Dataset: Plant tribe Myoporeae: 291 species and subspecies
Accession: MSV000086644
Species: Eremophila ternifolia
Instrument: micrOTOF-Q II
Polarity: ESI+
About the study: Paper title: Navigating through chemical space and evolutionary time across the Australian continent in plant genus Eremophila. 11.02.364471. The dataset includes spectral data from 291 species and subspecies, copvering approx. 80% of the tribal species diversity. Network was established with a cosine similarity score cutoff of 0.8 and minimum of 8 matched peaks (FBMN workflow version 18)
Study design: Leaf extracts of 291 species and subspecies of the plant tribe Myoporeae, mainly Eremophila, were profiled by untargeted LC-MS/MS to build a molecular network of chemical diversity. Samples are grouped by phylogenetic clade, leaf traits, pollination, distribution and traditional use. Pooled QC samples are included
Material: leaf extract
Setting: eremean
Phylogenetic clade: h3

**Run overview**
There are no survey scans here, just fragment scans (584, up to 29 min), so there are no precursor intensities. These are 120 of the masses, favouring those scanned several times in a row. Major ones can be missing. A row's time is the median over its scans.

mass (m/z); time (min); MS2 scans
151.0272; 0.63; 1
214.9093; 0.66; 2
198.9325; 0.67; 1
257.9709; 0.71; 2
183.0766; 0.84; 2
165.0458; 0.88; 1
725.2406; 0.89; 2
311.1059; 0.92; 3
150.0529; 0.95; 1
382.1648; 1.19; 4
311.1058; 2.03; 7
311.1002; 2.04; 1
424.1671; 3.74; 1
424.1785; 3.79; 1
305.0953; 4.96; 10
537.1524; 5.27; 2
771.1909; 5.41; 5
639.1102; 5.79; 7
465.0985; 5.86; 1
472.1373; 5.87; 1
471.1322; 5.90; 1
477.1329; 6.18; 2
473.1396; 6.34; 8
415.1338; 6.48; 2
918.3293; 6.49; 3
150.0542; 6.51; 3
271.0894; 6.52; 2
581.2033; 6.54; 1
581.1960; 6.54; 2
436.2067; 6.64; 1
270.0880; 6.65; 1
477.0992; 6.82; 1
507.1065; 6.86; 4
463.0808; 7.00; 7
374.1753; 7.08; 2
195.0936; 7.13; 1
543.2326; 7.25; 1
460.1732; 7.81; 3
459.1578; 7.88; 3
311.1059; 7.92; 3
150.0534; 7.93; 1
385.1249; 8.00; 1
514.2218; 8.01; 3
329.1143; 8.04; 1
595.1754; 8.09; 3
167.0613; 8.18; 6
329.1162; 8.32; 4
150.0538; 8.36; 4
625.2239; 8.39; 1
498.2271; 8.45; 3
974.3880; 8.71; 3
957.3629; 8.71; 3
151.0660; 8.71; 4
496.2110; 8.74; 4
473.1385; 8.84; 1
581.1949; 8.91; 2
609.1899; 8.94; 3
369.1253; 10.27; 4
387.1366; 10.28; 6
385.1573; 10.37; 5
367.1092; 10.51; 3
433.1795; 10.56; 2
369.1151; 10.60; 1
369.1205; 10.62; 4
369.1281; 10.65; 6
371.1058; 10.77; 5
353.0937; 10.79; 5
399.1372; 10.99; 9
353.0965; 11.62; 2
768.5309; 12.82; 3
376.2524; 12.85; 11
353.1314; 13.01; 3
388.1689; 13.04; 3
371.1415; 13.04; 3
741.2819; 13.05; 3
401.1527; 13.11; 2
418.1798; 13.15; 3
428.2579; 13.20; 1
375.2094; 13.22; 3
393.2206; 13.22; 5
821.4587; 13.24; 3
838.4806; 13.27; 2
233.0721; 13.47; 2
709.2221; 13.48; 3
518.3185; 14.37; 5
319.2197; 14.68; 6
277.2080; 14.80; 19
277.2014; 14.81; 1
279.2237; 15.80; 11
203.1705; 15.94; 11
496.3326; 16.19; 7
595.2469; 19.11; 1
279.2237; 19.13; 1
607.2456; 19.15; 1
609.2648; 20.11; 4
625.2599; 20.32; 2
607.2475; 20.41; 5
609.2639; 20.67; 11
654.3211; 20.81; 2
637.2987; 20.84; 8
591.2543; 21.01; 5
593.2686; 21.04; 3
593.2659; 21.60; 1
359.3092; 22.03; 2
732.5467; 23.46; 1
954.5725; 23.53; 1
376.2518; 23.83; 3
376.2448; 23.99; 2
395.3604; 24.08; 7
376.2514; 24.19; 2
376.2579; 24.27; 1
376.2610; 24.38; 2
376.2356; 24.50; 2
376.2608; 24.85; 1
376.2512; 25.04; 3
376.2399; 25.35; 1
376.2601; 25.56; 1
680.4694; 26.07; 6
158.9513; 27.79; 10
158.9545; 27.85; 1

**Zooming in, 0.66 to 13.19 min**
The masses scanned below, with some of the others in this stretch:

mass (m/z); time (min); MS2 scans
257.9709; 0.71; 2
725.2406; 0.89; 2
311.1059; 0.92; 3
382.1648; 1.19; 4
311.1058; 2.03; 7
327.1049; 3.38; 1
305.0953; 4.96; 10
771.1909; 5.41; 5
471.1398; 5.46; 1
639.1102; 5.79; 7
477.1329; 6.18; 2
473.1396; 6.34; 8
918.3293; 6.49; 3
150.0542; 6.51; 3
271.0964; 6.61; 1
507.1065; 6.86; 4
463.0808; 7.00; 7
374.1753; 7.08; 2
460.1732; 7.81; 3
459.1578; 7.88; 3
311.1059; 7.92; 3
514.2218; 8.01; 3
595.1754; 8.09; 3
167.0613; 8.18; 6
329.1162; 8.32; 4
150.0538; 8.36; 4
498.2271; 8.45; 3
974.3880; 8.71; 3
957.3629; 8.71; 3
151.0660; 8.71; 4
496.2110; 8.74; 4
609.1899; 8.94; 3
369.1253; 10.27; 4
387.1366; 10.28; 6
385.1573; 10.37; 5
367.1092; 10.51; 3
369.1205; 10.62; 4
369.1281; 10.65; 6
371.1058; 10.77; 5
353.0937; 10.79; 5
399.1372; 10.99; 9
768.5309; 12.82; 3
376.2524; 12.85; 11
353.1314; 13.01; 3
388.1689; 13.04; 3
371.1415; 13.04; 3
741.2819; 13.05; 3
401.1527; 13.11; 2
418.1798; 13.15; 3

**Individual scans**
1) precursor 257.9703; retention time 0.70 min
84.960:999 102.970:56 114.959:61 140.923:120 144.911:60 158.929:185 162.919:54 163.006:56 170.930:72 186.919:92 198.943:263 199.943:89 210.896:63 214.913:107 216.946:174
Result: Reads as inorganic or metal-containing ion. Estimated probability 0.80.

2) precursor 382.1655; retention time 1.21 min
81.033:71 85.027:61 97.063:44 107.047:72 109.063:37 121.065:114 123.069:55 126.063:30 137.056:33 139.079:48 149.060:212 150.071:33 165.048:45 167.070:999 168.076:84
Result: Ion C15H28NO10+, likely [M+NH4]+ of C15H24O10; structure open. Estimated probability 0.92. Class: Prenol lipids. This scan alone may not settle the call.
Annotated peaks:
- m/z 81.033 C5H5O+
- m/z 85.027 C4H5O2+
- m/z 97.063 C6H9O+
- m/z 121.065 C8H9O+
- m/z 149.060 C9H9O2+
- m/z 167.070 C9H11O3+
Candidates for C15H24O10 [M+NH4]+, with the chance of each:
- 13% Harpagide, CC1(O)CC(O)C2(O)C=COC(OC3OC(CO)C(O)C(O)C3O)C12
- 3% CC1(O)C(O)CC2(O)C=COC(OC3OC(CO)C(O)C(O)C3O)C21
- 84% something else

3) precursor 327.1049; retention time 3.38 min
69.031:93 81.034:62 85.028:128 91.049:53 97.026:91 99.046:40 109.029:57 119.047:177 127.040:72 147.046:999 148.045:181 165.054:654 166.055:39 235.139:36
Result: [M+H]+ of C15H18O8; probably Coumaroyl Hexoside, O=C(C=Cc1ccc(O)cc1)OC1OC(CO)C(O)C(O)C1O or a near isomer. Estimated probability 0.77. Class: Cinnamic acids and derivatives.
Annotated peaks:
- m/z 81.034 C5H5O+
- m/z 85.028 C4H5O2+
- m/z 109.029 C6H5O2+
- m/z 127.040 C6H7O3+
- m/z 147.046 C9H7O2+
- m/z 165.054 C9H9O3+
Candidates for C15H18O8 [M+H]+, with the chance of each:
- 32% Coumaroyl Hexoside, O=C(C=Cc1ccc(O)cc1)OC1OC(CO)C(O)C(O)C1O
- 7% O=C(O)C=Cc1ccc(OC2OC(CO)C(O)C(O)C2O)cc1
- 4% O=C(C=Cc1ccccc1O)OC1OC(CO)C(O)C(O)C1O
- 3% O=C(C=Cc1ccc(O)cc1)OCC1OC(O)C(O)C(O)C1O
- 3% O=c1ccc2c(o1)CC(OC1OC(CO)C(O)C(O)C1O)C=C2
- 51% something else

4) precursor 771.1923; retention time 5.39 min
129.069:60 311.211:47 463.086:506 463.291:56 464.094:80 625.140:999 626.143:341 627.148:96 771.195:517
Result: Ion C33H39O21+, likely [M+H]+ of C33H38O21; structure open. Estimated probability 0.73.
Annotated peaks:
- m/z 129.069 C10H9+
- m/z 463.086 C21H19O12+
- m/z 625.140 C27H29O17+
- m/z 771.195 precursor

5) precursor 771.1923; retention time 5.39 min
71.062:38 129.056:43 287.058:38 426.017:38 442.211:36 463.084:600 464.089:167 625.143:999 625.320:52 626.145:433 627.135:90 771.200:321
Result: Ion C33H39O21+, likely [M+H]+ of C33H38O21; structure open. Estimated probability 0.72.
Annotated peaks:
- m/z 129.056 C6H9O3+
- m/z 463.084 C21H19O12+
- m/z 625.143 C27H29O17+
- m/z 771.200 precursor

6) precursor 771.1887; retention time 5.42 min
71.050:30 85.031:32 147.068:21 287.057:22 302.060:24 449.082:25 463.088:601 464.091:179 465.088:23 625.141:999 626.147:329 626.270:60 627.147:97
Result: Ion C33H39O21+, likely [M+H]+ of C33H38O21; structure open. Estimated probability 0.73.
Annotated peaks:
- m/z 625.141 C27H29O17+

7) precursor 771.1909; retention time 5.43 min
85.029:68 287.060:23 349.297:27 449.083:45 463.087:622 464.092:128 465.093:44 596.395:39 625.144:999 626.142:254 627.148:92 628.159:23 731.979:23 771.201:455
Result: Ion C33H39O21+, likely [M+H]+ of C33H38O21; structure open. Estimated probability 0.73.
Annotated peaks:
- m/z 85.029 C4H5O2+
- m/z 463.087 C21H19O12+
- m/z 625.144 C27H29O17+
- m/z 771.201 precursor

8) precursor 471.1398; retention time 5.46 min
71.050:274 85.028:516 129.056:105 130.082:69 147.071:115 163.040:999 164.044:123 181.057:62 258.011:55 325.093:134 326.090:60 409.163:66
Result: Reads as metal adduct ion. Estimated probability 0.58.

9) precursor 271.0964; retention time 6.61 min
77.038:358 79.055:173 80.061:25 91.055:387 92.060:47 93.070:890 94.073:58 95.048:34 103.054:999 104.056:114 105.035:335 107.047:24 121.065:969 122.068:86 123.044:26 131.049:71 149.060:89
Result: Ion C16H15O4+, likely [M+H]+ of C16H14O4; structure open. Estimated probability 0.82.
Annotated peaks:
- m/z 77.038 C6H5+
- m/z 79.055 C6H7+
- m/z 91.055 C7H7+
- m/z 93.070 C7H9+
- m/z 103.054 C8H7+
- m/z 105.035 C7H5O+
- m/z 121.065 C8H9O+
- m/z 131.049 C9H7O+
- m/z 149.060 C9H9O2+

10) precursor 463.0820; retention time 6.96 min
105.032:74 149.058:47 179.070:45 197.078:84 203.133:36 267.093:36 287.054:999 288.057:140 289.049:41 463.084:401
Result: Ion formula C21H19O12+; adduct and structure open. Estimated probability 0.94. Class: Flavonoids. This scan alone may not settle the call.
Annotated peaks:
- m/z 105.032 C7H5O+
- m/z 149.058 C9H9O2+
- m/z 179.070 C10H11O3+
- m/z 287.054 C15H11O6+
- m/z 463.084 precursor
Candidates, with the chance of each:
- 8% O=C(O)C1OC(Oc2cc3c(O)cc(O)cc3[o+]c2-c2ccc(O)c(O)c2)C(O)C(O)C1O as [M]+
- 4% O=C(O)C1OC(Oc2cc(O)c3cc(O)c(-c4ccc(O)c(O)c4)[o+]c3c2)C(O)C(O)C1O as [M]+
- 3% Luteolin 7-glucuronide, O=C(O)C1OC(Oc2cc(O)c3c(=O)cc(-c4ccc(O)c(O)c4)oc3c2)C(O)C(O)C1O as [M+H]+
- 85% something else

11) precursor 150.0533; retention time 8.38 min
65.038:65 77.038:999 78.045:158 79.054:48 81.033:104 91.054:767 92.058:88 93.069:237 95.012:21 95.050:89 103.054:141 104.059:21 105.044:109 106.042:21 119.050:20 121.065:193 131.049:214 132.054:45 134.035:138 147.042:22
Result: Ion formula probably C8H8NO2+. This scan alone may not settle the call. Estimated probability 0.61.
Annotated peaks:
- m/z 65.038 C5H5+ loss of C3H3NO2
- m/z 77.038 C6H5+ loss of C2H3NO2
- m/z 79.054 C6H7+ loss of C2HNO2
- m/z 81.033 C5H5O+ loss of C3H3NO
- m/z 91.054 C7H7+ loss of CHNO2
- m/z 95.050 C6H7O+ loss of C2HNO

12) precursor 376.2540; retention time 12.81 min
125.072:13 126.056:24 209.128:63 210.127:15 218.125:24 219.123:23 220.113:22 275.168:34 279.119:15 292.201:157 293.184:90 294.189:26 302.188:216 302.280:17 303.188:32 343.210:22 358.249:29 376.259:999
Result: Likely CC(C)(C)C(=O)Nc1cc(NC(=O)C(C)(C)C)cc(NC(=O)C(C)(C)C)c1 (C21H33N3O3, [M+H]+). Estimated probability 0.74.
Annotated peaks:
- m/z 125.072 C6H9N2O+
- m/z 126.056 C6H8NO2+
- m/z 209.128 C11H17N2O2+
- m/z 292.201 C16H26N3O2+ loss of C5H8O
- m/z 293.184 C16H25N2O3+ loss of C5H9N
- m/z 302.188 C17H24N3O2+ loss of C4H10O
- m/z 358.249 C21H32N3O2+ loss of H2O
- m/z 376.259 precursor
Candidates for C21H33N3O3 [M+H]+, with the chance of each:
- 74% CC(C)(C)C(=O)Nc1cc(NC(=O)C(C)(C)C)cc(NC(=O)C(C)(C)C)c1
- 26% something else

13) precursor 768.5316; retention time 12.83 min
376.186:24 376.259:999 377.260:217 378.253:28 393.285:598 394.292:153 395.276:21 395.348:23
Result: Ion formula probably C42H70N7O6+. This ion alone may not settle the call. Estimated probability 0.50.

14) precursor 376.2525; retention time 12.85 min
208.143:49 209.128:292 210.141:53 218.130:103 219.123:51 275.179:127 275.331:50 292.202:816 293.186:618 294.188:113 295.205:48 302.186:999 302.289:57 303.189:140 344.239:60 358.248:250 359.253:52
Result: Ion formula probably C21H34N3O3+. Estimated probability 0.63.
Annotated peaks:
- m/z 208.143 C11H18N3O+
- m/z 209.128 C11H17N2O2+
- m/z 292.202 C16H26N3O2+ loss of C5H8O
- m/z 302.186 C17H24N3O2+ loss of C4H10O
- m/z 358.248 C21H32N3O2+ loss of H2O
Candidates for C21H33N3O3 [M+H]+, with the chance of each:
- 43% CC(C)(C)C(=O)Nc1cc(NC(=O)C(C)(C)C)cc(NC(=O)C(C)(C)C)c1
- 4% CC(C)CC(=O)Nc1cc(NC(=O)C(C)(C)C)cc(NC(=O)C(C)(C)C)c1
- 53% something else

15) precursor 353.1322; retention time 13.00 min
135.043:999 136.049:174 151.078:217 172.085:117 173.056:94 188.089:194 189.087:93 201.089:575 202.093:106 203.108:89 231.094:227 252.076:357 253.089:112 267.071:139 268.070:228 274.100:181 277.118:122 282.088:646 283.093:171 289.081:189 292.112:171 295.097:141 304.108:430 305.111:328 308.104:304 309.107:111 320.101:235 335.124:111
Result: Probably not a sample metabolite as such: calcium adduct ion, CaC13H29O6S+. Estimated probability 0.60.

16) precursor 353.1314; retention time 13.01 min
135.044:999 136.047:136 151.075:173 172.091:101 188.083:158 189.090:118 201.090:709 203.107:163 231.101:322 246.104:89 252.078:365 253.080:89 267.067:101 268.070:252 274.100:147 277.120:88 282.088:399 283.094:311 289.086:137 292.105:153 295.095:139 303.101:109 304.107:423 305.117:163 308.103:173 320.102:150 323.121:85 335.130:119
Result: Probably not a sample metabolite as such: calcium adduct ion, CaC13H29O6S+. Estimated probability 0.60.

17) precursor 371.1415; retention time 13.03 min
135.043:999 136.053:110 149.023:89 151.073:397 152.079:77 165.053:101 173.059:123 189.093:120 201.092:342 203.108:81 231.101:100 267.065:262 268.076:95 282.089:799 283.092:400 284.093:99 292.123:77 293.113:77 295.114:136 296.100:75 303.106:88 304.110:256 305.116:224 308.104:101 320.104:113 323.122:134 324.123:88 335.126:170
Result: Probably not a sample metabolite as such: calcium adduct ion, CaC16H27O7+. Estimated probability 0.53.

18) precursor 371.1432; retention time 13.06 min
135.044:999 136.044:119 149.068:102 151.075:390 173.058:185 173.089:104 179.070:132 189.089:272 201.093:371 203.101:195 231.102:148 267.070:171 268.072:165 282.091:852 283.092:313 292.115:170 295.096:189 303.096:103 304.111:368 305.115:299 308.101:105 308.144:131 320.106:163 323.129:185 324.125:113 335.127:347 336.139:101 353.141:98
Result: Tentatively Planinin, COc1ccc(C2OCC3C(c4ccc5c(c4)OCO5)OCC23)cc1OC (C21H22O6, [M+H]+). Estimated probability 0.52.
Annotated peaks:
- m/z 135.044 C8H7O2+
- m/z 151.075 C9H11O2+
- m/z 173.058 C11H9O2+
- m/z 179.070 C10H11O3+
- m/z 189.089 C12H13O2+
- m/z 231.102 C14H15O3+
- m/z 295.096 C18H15O4+ loss of C3H8O2
- m/z 305.115 C20H17O3+
- m/z 323.129 C20H19O4+ loss of CH4O2
- m/z 335.127 C21H19O4+ loss of 2 H2O
- m/z 353.141 C21H21O5+ loss of H2O
Candidates for C21H22O6 [M+H]+, with the chance of each:
- 52% Planinin, COc1ccc(C2OCC3C(c4ccc5c(c4)OCO5)OCC23)cc1OC
- 48% something else

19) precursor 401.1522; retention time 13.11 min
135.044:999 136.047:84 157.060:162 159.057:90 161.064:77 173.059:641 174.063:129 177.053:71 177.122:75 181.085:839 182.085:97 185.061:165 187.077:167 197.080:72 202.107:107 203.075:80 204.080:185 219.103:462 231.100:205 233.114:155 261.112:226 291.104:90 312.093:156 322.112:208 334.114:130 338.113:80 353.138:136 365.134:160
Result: Probably not a sample metabolite as such: calcium adduct ion, CaC17H29O8+. Estimated probability 0.52.

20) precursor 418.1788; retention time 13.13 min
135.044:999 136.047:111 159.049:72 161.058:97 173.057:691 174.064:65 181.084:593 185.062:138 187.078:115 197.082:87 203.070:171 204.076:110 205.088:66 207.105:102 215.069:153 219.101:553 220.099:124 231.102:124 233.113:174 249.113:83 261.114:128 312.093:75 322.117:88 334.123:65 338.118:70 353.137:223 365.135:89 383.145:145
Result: Probably not a sample metabolite as such: calcium adduct ion, CaC17H32NO8+. Estimated probability 0.59.

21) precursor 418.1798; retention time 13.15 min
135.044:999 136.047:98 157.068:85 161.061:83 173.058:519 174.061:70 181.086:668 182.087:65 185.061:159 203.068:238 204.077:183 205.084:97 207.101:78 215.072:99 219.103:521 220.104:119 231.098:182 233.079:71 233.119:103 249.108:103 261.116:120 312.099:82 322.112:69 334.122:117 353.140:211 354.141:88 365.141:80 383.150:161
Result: Probably not a sample metabolite as such: calcium adduct ion, CaC17H32NO8+. Estimated probability 0.59.

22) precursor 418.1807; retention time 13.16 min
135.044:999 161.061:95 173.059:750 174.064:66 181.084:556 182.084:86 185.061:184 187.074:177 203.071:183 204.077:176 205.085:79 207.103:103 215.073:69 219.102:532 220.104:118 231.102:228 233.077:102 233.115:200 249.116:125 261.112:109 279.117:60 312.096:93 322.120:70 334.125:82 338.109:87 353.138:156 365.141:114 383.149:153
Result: Probably not a sample metabolite as such: calcium adduct ion, CaC17H32NO8+. Estimated probability 0.59.

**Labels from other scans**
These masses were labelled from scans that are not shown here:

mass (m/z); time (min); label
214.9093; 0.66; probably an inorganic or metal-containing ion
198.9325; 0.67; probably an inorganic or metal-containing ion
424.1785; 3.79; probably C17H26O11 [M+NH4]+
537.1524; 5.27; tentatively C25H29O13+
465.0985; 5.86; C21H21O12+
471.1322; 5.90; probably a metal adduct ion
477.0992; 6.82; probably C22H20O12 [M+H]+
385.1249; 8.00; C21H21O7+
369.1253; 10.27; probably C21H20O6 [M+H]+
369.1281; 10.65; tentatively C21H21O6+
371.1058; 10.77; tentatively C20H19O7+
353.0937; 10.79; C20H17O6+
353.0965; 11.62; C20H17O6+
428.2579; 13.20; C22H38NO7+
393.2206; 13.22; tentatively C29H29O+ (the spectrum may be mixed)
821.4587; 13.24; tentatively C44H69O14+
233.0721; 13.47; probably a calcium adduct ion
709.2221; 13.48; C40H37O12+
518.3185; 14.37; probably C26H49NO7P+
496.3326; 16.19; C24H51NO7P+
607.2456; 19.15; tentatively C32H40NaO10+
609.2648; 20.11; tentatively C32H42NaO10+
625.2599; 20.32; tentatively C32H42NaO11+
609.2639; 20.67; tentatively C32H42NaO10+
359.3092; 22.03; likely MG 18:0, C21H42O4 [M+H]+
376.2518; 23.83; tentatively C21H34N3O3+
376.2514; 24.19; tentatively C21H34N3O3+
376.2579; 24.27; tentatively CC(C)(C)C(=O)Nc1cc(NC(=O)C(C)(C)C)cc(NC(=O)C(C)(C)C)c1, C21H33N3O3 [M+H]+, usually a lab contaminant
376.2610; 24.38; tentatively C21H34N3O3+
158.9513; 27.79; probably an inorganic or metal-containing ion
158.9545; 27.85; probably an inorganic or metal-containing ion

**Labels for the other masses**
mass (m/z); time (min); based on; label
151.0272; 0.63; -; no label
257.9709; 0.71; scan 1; probably an inorganic or metal-containing ion
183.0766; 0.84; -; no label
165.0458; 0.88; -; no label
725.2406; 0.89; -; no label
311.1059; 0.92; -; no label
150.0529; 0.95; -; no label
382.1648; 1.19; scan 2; probably C15H24O10 [M+NH4]+
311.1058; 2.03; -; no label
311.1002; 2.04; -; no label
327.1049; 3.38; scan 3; likely Coumaroyl Hexoside or an isomer, C15H18O8 [M+H]+
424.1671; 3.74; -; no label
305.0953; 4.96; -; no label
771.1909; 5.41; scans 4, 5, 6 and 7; probably C33H38O21 [M+H]+
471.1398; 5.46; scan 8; probably a metal adduct ion
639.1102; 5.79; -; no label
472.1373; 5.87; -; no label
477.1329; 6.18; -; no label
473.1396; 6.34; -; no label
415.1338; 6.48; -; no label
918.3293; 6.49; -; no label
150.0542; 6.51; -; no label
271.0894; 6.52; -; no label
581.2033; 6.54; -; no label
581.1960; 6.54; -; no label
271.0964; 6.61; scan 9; probably C16H14O4 [M+H]+
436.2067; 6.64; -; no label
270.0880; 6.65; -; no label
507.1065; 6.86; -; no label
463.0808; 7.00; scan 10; probably C21H19O12+
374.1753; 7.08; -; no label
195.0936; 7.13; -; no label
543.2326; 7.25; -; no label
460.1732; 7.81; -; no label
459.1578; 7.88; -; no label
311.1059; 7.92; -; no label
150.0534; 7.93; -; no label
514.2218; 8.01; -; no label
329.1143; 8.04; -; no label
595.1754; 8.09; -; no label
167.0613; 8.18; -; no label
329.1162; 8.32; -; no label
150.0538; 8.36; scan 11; tentatively C8H8NO2+
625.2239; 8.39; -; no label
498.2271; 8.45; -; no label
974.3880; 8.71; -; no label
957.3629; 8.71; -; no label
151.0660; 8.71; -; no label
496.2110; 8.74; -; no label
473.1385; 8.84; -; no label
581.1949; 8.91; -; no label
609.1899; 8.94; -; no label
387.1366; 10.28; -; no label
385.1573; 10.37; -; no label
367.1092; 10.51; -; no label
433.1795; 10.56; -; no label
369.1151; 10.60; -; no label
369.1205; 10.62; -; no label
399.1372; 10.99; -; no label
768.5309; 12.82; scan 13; tentatively C42H70N7O6+
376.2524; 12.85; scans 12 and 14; likely CC(C)(C)C(=O)Nc1cc(NC(=O)C(C)(C)C)cc(NC(=O)C(C)(C)C)c1, C21H33N3O3 [M+H]+, usually a lab contaminant
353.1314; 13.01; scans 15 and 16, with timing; probably [M+H-H2O]+ of the molecule that gives 371.1415 (tentatively Planinin)
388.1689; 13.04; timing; probably [M+NH4]+ of the molecule that gives 371.1415 (tentatively Planinin)
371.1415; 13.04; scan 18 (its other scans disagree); tentatively Planinin, C21H22O6 [M+H]+
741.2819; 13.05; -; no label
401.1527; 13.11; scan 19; probably a calcium adduct ion
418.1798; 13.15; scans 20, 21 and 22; probably a calcium adduct ion
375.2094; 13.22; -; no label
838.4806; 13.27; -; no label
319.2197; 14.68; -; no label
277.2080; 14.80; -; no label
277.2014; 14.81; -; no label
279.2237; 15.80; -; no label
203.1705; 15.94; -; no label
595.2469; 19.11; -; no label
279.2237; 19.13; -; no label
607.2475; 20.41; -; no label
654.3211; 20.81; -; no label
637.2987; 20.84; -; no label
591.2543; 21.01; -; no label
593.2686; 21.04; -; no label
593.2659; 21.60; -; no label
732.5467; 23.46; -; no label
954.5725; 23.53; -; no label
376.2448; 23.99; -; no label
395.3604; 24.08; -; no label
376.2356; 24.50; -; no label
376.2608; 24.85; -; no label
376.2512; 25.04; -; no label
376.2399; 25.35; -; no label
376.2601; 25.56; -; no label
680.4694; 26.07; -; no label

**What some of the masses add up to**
- At 13.04 min, 3 masses probably come from one molecule, tentatively Planinin (C21H22O6): 371.1415 [M+H]+, 388.1689 [M+NH4]+ and 353.1314 [M+H-H2O]+.